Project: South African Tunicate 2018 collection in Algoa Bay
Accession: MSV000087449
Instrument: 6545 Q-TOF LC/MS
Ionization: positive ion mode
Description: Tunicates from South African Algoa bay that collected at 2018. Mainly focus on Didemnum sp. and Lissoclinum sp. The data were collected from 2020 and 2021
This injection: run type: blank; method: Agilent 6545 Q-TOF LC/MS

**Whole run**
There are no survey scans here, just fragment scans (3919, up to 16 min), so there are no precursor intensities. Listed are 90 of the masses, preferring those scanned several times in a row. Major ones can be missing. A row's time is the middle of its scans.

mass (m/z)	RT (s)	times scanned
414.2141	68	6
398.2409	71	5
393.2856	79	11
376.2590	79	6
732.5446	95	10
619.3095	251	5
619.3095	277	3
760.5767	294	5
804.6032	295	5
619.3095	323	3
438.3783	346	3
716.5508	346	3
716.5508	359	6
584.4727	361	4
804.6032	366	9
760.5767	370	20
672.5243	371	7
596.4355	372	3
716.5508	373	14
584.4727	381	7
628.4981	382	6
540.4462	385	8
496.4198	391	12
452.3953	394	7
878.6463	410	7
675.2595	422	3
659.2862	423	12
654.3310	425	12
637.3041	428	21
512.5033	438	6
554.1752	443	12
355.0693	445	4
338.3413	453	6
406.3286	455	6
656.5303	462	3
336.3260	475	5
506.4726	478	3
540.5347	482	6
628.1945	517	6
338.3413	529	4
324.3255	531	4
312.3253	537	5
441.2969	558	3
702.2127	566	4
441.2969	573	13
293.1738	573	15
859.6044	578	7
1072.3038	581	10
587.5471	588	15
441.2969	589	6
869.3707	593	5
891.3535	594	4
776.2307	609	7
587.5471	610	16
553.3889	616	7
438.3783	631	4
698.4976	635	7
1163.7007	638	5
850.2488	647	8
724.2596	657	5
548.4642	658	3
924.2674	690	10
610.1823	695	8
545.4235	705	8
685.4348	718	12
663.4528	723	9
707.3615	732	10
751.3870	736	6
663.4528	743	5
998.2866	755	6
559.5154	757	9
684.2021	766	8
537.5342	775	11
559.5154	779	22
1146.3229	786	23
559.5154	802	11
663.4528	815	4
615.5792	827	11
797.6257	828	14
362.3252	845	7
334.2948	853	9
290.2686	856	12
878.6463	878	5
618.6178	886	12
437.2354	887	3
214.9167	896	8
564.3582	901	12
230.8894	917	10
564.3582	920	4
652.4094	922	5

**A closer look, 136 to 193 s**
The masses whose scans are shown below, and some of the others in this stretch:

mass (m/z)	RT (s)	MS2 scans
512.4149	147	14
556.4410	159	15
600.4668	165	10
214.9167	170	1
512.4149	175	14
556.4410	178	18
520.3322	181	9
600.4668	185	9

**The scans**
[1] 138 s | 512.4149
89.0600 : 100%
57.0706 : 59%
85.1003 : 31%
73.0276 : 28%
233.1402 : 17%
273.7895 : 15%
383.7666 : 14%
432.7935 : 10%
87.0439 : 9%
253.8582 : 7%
Tentative composition C26H58NO8+. Confidence 0.64.
Possible structures for C26H54O8 [M+NH4]+ (probability): Dodecylheptaglycol, CCCCCCCCCCCCOCCOCCOCCOCCOCCOCCOCCO (16%); CC(C)(C)CCOCCOCCOCCOCCOCCOCCOCCOCCC(C)(C)C (3%); none of these (81%)
Peak formulas, by exact mass: 57.0706 = C4H9+; 73.0276 = C3H5O2+; 85.1003 = C6H13+; 87.0439 = C4H7O2+; 89.0600 = C4H9O2+

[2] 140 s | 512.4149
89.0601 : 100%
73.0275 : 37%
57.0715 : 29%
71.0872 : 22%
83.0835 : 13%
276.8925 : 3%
[M+NH4]+ of C26H54O8; a weak lead is Dodecylheptaglycol, CCCCCCCCCCCCOCCOCCOCCOCCOCCOCCOCCO or something close to it. Confidence 0.51.
Peak formulas, by exact mass: 73.0275 = C3H5O2+; 89.0601 = C4H9O2+

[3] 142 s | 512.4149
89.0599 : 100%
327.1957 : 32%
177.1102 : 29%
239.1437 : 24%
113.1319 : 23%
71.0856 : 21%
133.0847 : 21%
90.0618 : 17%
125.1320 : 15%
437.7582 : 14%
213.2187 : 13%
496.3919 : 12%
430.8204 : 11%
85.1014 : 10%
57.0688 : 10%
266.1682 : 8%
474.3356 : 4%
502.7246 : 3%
Ion C26H58NO8+, likely [M+NH4]+ of C26H54O8; structure open. Confidence 0.76.
Possible structures for C26H54O8 [M+NH4]+ (probability): Dodecylheptaglycol, CCCCCCCCCCCCOCCOCCOCCOCCOCCOCCOCCO (47%); CCCCCCOCCOCCOCCOCCOCCOCCOCCOCCCCCC (4%); none of these (49%)
Peak formulas, by exact mass: 57.0688 = C4H9+; 71.0856 = C5H11+; 85.1014 = C6H13+; 89.0599 = C4H9O2+; 113.1319 = C8H17+; 125.1320 = C9H17+

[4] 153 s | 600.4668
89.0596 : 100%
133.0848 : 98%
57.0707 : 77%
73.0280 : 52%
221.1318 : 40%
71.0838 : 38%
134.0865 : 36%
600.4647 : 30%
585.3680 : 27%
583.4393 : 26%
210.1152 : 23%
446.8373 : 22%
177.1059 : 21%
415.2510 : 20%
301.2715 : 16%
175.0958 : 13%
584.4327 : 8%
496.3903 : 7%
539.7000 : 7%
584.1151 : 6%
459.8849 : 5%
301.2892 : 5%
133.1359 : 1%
[M+NH4]+ of C30H62O10: Polidocanol, CCCCCCCCCCCCOCCOCCOCCOCCOCCOCCOCCOCCOCCO, or an isomer much like it. Confidence 1.00. Class: Organooxygen compounds.
Possible structures for C30H62O10 [M+NH4]+ (probability): Polidocanol, CCCCCCCCCCCCOCCOCCOCCOCCOCCOCCOCCOCCOCCO (44%); CCCCCCCCOCCOCCOCCOCCOCCOCCOCCOCCOCCOCCCC (7%); none of these (49%)
Peak formulas, by exact mass: 57.0707 = C4H9+; 73.0280 = C3H5O2+; 89.0596 = C4H9O2+; 175.0958 = C8H15O4+; 221.1318 = C17H17+; 301.2892 = C22H37+; 583.4393 = C30H63O10+ (loss of NH3); 600.4647 = C30H66NO10+ (precursor)

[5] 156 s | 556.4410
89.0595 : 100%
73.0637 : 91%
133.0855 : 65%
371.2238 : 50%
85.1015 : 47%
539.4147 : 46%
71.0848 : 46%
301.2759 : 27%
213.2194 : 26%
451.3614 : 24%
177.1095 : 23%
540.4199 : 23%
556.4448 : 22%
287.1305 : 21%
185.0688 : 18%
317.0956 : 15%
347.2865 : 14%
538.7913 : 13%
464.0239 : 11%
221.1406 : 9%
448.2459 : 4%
Ion formula C28H62NO9+; adduct and structure open. Confidence 1.00. Class: Organooxygen compounds.
Peak formulas, by exact mass: 71.0848 = C5H11+; 85.1015 = C6H13+; 89.0595 = C4H9O2+; 133.0855 = C6H13O3+; 185.0688 = C8H11NO4+•; 301.2759 = C21H35N+•; 451.3614 = C24H51O7+; 539.4147 = C28H59O9+ (loss of NH3); 556.4448 = C28H62NO9+ (precursor)

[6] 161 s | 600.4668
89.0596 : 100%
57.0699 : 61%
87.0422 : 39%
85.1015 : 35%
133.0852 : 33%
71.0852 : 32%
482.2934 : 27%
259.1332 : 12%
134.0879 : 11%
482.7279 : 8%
[M+NH4]+ of C30H62O10: Polidocanol, CCCCCCCCCCCCOCCOCCOCCOCCOCCOCCOCCOCCOCCO, or an isomer much like it. Confidence 0.91.
Peak formulas, by exact mass: 57.0699 = C4H9+; 71.0852 = C5H11+; 85.1015 = C6H13+; 89.0596 = C4H9O2+; 133.0852 = C6H13O3+; 259.1332 = C16H19O3+

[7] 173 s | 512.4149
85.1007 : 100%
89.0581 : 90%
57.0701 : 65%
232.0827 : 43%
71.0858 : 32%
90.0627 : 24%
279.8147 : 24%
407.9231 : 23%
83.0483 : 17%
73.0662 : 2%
Ion C26H58NO8+, likely [M+NH4]+ of C26H54O8; structure open. Confidence 0.91.
Possible structures for C26H54O8 [M+NH4]+ (probability): Dodecylheptaglycol, CCCCCCCCCCCCOCCOCCOCCOCCOCCOCCOCCO (53%); none of these (47%)
Peak formulas, by exact mass: 57.0701 = C4H9+; 71.0858 = C5H11+; 83.0483 = C5H7O+; 85.1007 = C6H13+

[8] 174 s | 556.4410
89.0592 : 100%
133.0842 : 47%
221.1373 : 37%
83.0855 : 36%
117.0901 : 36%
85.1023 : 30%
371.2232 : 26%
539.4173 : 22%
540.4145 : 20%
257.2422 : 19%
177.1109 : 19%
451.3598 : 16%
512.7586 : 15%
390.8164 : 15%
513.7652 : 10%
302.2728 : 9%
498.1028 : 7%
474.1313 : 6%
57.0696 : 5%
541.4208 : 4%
Ion C28H62NO9+, likely [M+NH4]+ of C28H58O9; structure open. Confidence 1.00.
Possible structures for C28H58O9 [M+NH4]+ (probability): Octaethylene glycol monododecyl ether, CCCCCCCCCCCCOCCOCCOCCOCCOCCOCCOCCOCCO (45%); CCCCCCOCCOCCOCCOCCOCCOCCOCCOCCOCCCCCC (4%); none of these (51%)
Peak formulas, by exact mass: 57.0696 = C4H9+; 83.0855 = C6H11+; 89.0592 = C4H9O2+; 117.0901 = C6H13O2+; 221.1373 = C10H21O5+; 539.4173 = C28H59O9+ (loss of NH3)

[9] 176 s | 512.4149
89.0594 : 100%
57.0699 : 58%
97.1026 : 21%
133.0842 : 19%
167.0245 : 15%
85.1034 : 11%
Ion C26H58NO8+, likely [M+NH4]+ of C26H54O8; structure open. Confidence 0.93.
Possible structures for C26H54O8 [M+NH4]+ (probability): Dodecylheptaglycol, CCCCCCCCCCCCOCCOCCOCCOCCOCCOCCOCCO (53%); none of these (47%)
Peak formulas, by exact mass: 57.0699 = C4H9+; 89.0594 = C4H9O2+

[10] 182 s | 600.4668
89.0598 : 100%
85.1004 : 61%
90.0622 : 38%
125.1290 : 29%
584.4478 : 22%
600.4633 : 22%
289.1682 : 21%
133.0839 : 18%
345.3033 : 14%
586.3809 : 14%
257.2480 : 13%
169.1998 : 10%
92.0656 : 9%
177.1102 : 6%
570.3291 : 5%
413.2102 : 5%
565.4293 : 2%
[M+NH4]+ of C30H62O10: Polidocanol, CCCCCCCCCCCCOCCOCCOCCOCCOCCOCCOCCOCCOCCO, or an isomer much like it. Confidence 1.00. Class: Organooxygen compounds.
Possible structures for C30H62O10 [M+NH4]+ (probability): Polidocanol, CCCCCCCCCCCCOCCOCCOCCOCCOCCOCCOCCOCCOCCO (44%); CCCCCCOCCOCCOCCOCCOCCOCCOCCOCCOCCOCCCCCC (9%); none of these (47%)
Peak formulas, by exact mass: 85.1004 = C6H13+; 89.0598 = C4H9O2+; 257.2480 = C16H33O2+; 600.4633 = C30H66NO10+ (precursor)

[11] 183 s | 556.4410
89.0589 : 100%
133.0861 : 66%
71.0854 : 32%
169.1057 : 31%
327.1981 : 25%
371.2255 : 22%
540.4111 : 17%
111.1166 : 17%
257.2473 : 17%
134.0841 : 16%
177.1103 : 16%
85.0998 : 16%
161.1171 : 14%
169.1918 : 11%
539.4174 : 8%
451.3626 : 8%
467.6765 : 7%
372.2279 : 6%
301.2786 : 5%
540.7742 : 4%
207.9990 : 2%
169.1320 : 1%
Ion C28H62NO9+, likely [M+NH4]+ of C28H58O9; structure open. Confidence 1.00.
Possible structures for C28H58O9 [M+NH4]+ (probability): Octaethylene glycol monododecyl ether, CCCCCCCCCCCCOCCOCCOCCOCCOCCOCCOCCOCCO (45%); CCCCCCCOCCOCCOCCOCCOCCOCCOCCOCCOCCCCC (6%); CCCCCCOCCOCCOCCOCCOCCOCCOCCOCCOCCCCCC (3%); none of these (46%)
Peak formulas, by exact mass: 71.0854 = C5H11+; 89.0589 = C4H9O2+; 111.1166 = C8H15+; 133.0861 = C6H13O3+; 161.1171 = C8H17O3+; 257.2473 = C16H33O2+; 371.2255 = C16H35O9+; 451.3626 = C24H51O7+; 539.4174 = C28H59O9+ (loss of NH3); 540.4111 = C27H58NO9+ (loss of CH4)

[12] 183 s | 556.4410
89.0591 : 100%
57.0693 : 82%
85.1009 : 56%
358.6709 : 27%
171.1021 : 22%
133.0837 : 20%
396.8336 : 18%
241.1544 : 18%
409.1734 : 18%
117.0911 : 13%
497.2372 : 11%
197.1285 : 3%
Ion C28H62NO9+, likely [M+NH4]+ of C28H58O9; structure open. Confidence 1.00.
Possible structures for C28H58O9 [M+NH4]+ (probability): Octaethylene glycol monododecyl ether, CCCCCCCCCCCCOCCOCCOCCOCCOCCOCCOCCOCCO (45%); CCCCCCOCCOCCOCCOCCOCCOCCOCCOCCOCCCCCC (5%); CCCCCCCOCCOCCOCCOCCOCCOCCOCCOCCOCCCCC (3%); none of these (47%)
Peak formulas, by exact mass: 57.0693 = C4H9+; 85.1009 = C6H13+; 89.0591 = C4H9O2+; 117.0911 = C6H13O2+; 171.1021 = C9H15O3+

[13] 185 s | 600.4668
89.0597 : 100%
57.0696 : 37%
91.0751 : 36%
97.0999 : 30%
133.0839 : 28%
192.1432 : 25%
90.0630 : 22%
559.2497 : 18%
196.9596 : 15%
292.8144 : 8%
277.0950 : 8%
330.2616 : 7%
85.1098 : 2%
[M+NH4]+ of C30H62O10: Polidocanol, CCCCCCCCCCCCOCCOCCOCCOCCOCCOCCOCCOCCOCCO, or an isomer much like it. Confidence 1.00.
Possible structures for C30H62O10 [M+NH4]+ (probability): Polidocanol, CCCCCCCCCCCCOCCOCCOCCOCCOCCOCCOCCOCCOCCO (44%); CCCCCCOCCOCCOCCOCCOCCOCCOCCOCCOCCOCCCCCC (10%); CCCCCCCCOCCOCCOCCOCCOCCOCCOCCOCCOCCOCCCC (7%); CCCCCCCCCCCCC(O)COCCOCCOCCOCCOCCOCCOCCOCCO (3%); none of these (36%)
Peak formulas, by exact mass: 57.0696 = C4H9+; 89.0597 = C4H9O2+; 91.0751 = C4H11O2+

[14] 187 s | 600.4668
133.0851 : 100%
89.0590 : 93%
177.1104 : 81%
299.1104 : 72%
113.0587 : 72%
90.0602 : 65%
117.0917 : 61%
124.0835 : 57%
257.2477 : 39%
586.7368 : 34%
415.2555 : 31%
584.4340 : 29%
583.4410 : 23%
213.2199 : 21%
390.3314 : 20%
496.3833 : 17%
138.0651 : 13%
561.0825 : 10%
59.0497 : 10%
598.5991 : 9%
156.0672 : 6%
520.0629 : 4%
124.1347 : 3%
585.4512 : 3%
Ion formula C30H66NO10+; adduct and structure open. Confidence 1.00.
Peak formulas, by exact mass: 59.0497 = C3H7O+; 89.0590 = C4H9O2+; 113.0587 = C6H9O2+; 117.0917 = C6H13O2+; 133.0851 = C6H13O3+; 257.2477 = C16H33O2+; 415.2555 = C18H39O10+; 496.3833 = C25H54NO8+; 583.4410 = C30H63O10+ (loss of NH3); 584.4340 = C29H62NO10+ (loss of CH4)

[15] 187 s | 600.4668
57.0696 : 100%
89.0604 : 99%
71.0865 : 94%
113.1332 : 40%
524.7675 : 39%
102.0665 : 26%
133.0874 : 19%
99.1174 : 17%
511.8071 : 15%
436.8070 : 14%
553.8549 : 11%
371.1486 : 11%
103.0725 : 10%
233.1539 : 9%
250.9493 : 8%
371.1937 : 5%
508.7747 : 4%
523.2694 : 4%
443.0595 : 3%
[M+NH4]+ of C30H62O10: Polidocanol, CCCCCCCCCCCCOCCOCCOCCOCCOCCOCCOCCOCCOCCO, or an isomer much like it. Confidence 1.00. Class: Organooxygen compounds.
Possible structures for C30H62O10 [M+NH4]+ (probability): Polidocanol, CCCCCCCCCCCCOCCOCCOCCOCCOCCOCCOCCOCCOCCO (44%); none of these (56%)
Peak formulas, by exact mass: 57.0696 = C4H9+; 89.0604 = C4H9O2+; 99.1174 = C7H15+; 113.1332 = C8H17+; 233.1539 = C15H21O2+

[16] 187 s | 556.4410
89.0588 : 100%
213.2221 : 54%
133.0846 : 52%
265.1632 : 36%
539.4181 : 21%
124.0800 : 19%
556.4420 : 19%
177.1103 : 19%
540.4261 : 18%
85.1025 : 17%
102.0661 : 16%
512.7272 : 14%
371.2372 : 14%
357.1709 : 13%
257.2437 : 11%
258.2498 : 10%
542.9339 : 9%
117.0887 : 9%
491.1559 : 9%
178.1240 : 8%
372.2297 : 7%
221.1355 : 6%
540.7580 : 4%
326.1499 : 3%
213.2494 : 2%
Ion C28H62NO9+, likely [M+NH4]+ of C28H58O9; structure open. Confidence 1.00.
Possible structures for C28H58O9 [M+NH4]+ (probability): Octaethylene glycol monododecyl ether, CCCCCCCCCCCCOCCOCCOCCOCCOCCOCCOCCOCCO (45%); CCCCCCOCCOCCOCCOCCOCCOCCOCCOCCOCCCCCC (7%); none of these (48%)
Peak formulas, by exact mass: 89.0588 = C4H9O2+; 213.2221 = C14H29O+; 265.1632 = C12H25O6+; 539.4181 = C28H59O9+ (loss of NH3); 556.4420 = C28H62NO9+ (precursor)

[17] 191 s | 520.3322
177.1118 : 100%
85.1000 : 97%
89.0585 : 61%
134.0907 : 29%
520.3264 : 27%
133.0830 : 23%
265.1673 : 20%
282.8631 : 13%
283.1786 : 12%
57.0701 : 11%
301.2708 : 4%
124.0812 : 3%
Tentative composition C22H50NO12+.

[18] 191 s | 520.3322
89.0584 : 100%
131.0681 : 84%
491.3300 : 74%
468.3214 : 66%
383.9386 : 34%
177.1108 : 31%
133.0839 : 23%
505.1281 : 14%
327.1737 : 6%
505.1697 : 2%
Ion formula C22H50NO12+; adduct and structure open.

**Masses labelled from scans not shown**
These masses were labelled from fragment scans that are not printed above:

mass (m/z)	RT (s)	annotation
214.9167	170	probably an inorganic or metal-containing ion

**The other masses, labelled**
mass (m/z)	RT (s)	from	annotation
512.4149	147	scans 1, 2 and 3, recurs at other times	tentatively Dodecylheptaglycol or an isomer, C26H54O8 [M+NH4]+, usually a lab contaminant (perhaps background, or a peak's tail)
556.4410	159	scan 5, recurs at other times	C28H62NO9+ (perhaps background, or a peak's tail)
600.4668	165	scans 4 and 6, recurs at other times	Polidocanol or an isomer, C30H62O10 [M+NH4]+, usually a lab contaminant (perhaps background, or a peak's tail)
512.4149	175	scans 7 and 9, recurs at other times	probably C26H54O8 [M+NH4]+ (perhaps background, or a peak's tail)
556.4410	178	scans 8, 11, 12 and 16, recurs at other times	probably C28H58O9 [M+NH4]+ (perhaps background, or a peak's tail)
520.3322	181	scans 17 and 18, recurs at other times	tentatively C22H50NO12+ (perhaps background, or a peak's tail)
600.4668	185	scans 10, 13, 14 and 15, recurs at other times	Polidocanol or an isomer, C30H62O10 [M+NH4]+, usually a lab contaminant (perhaps background, or a peak's tail)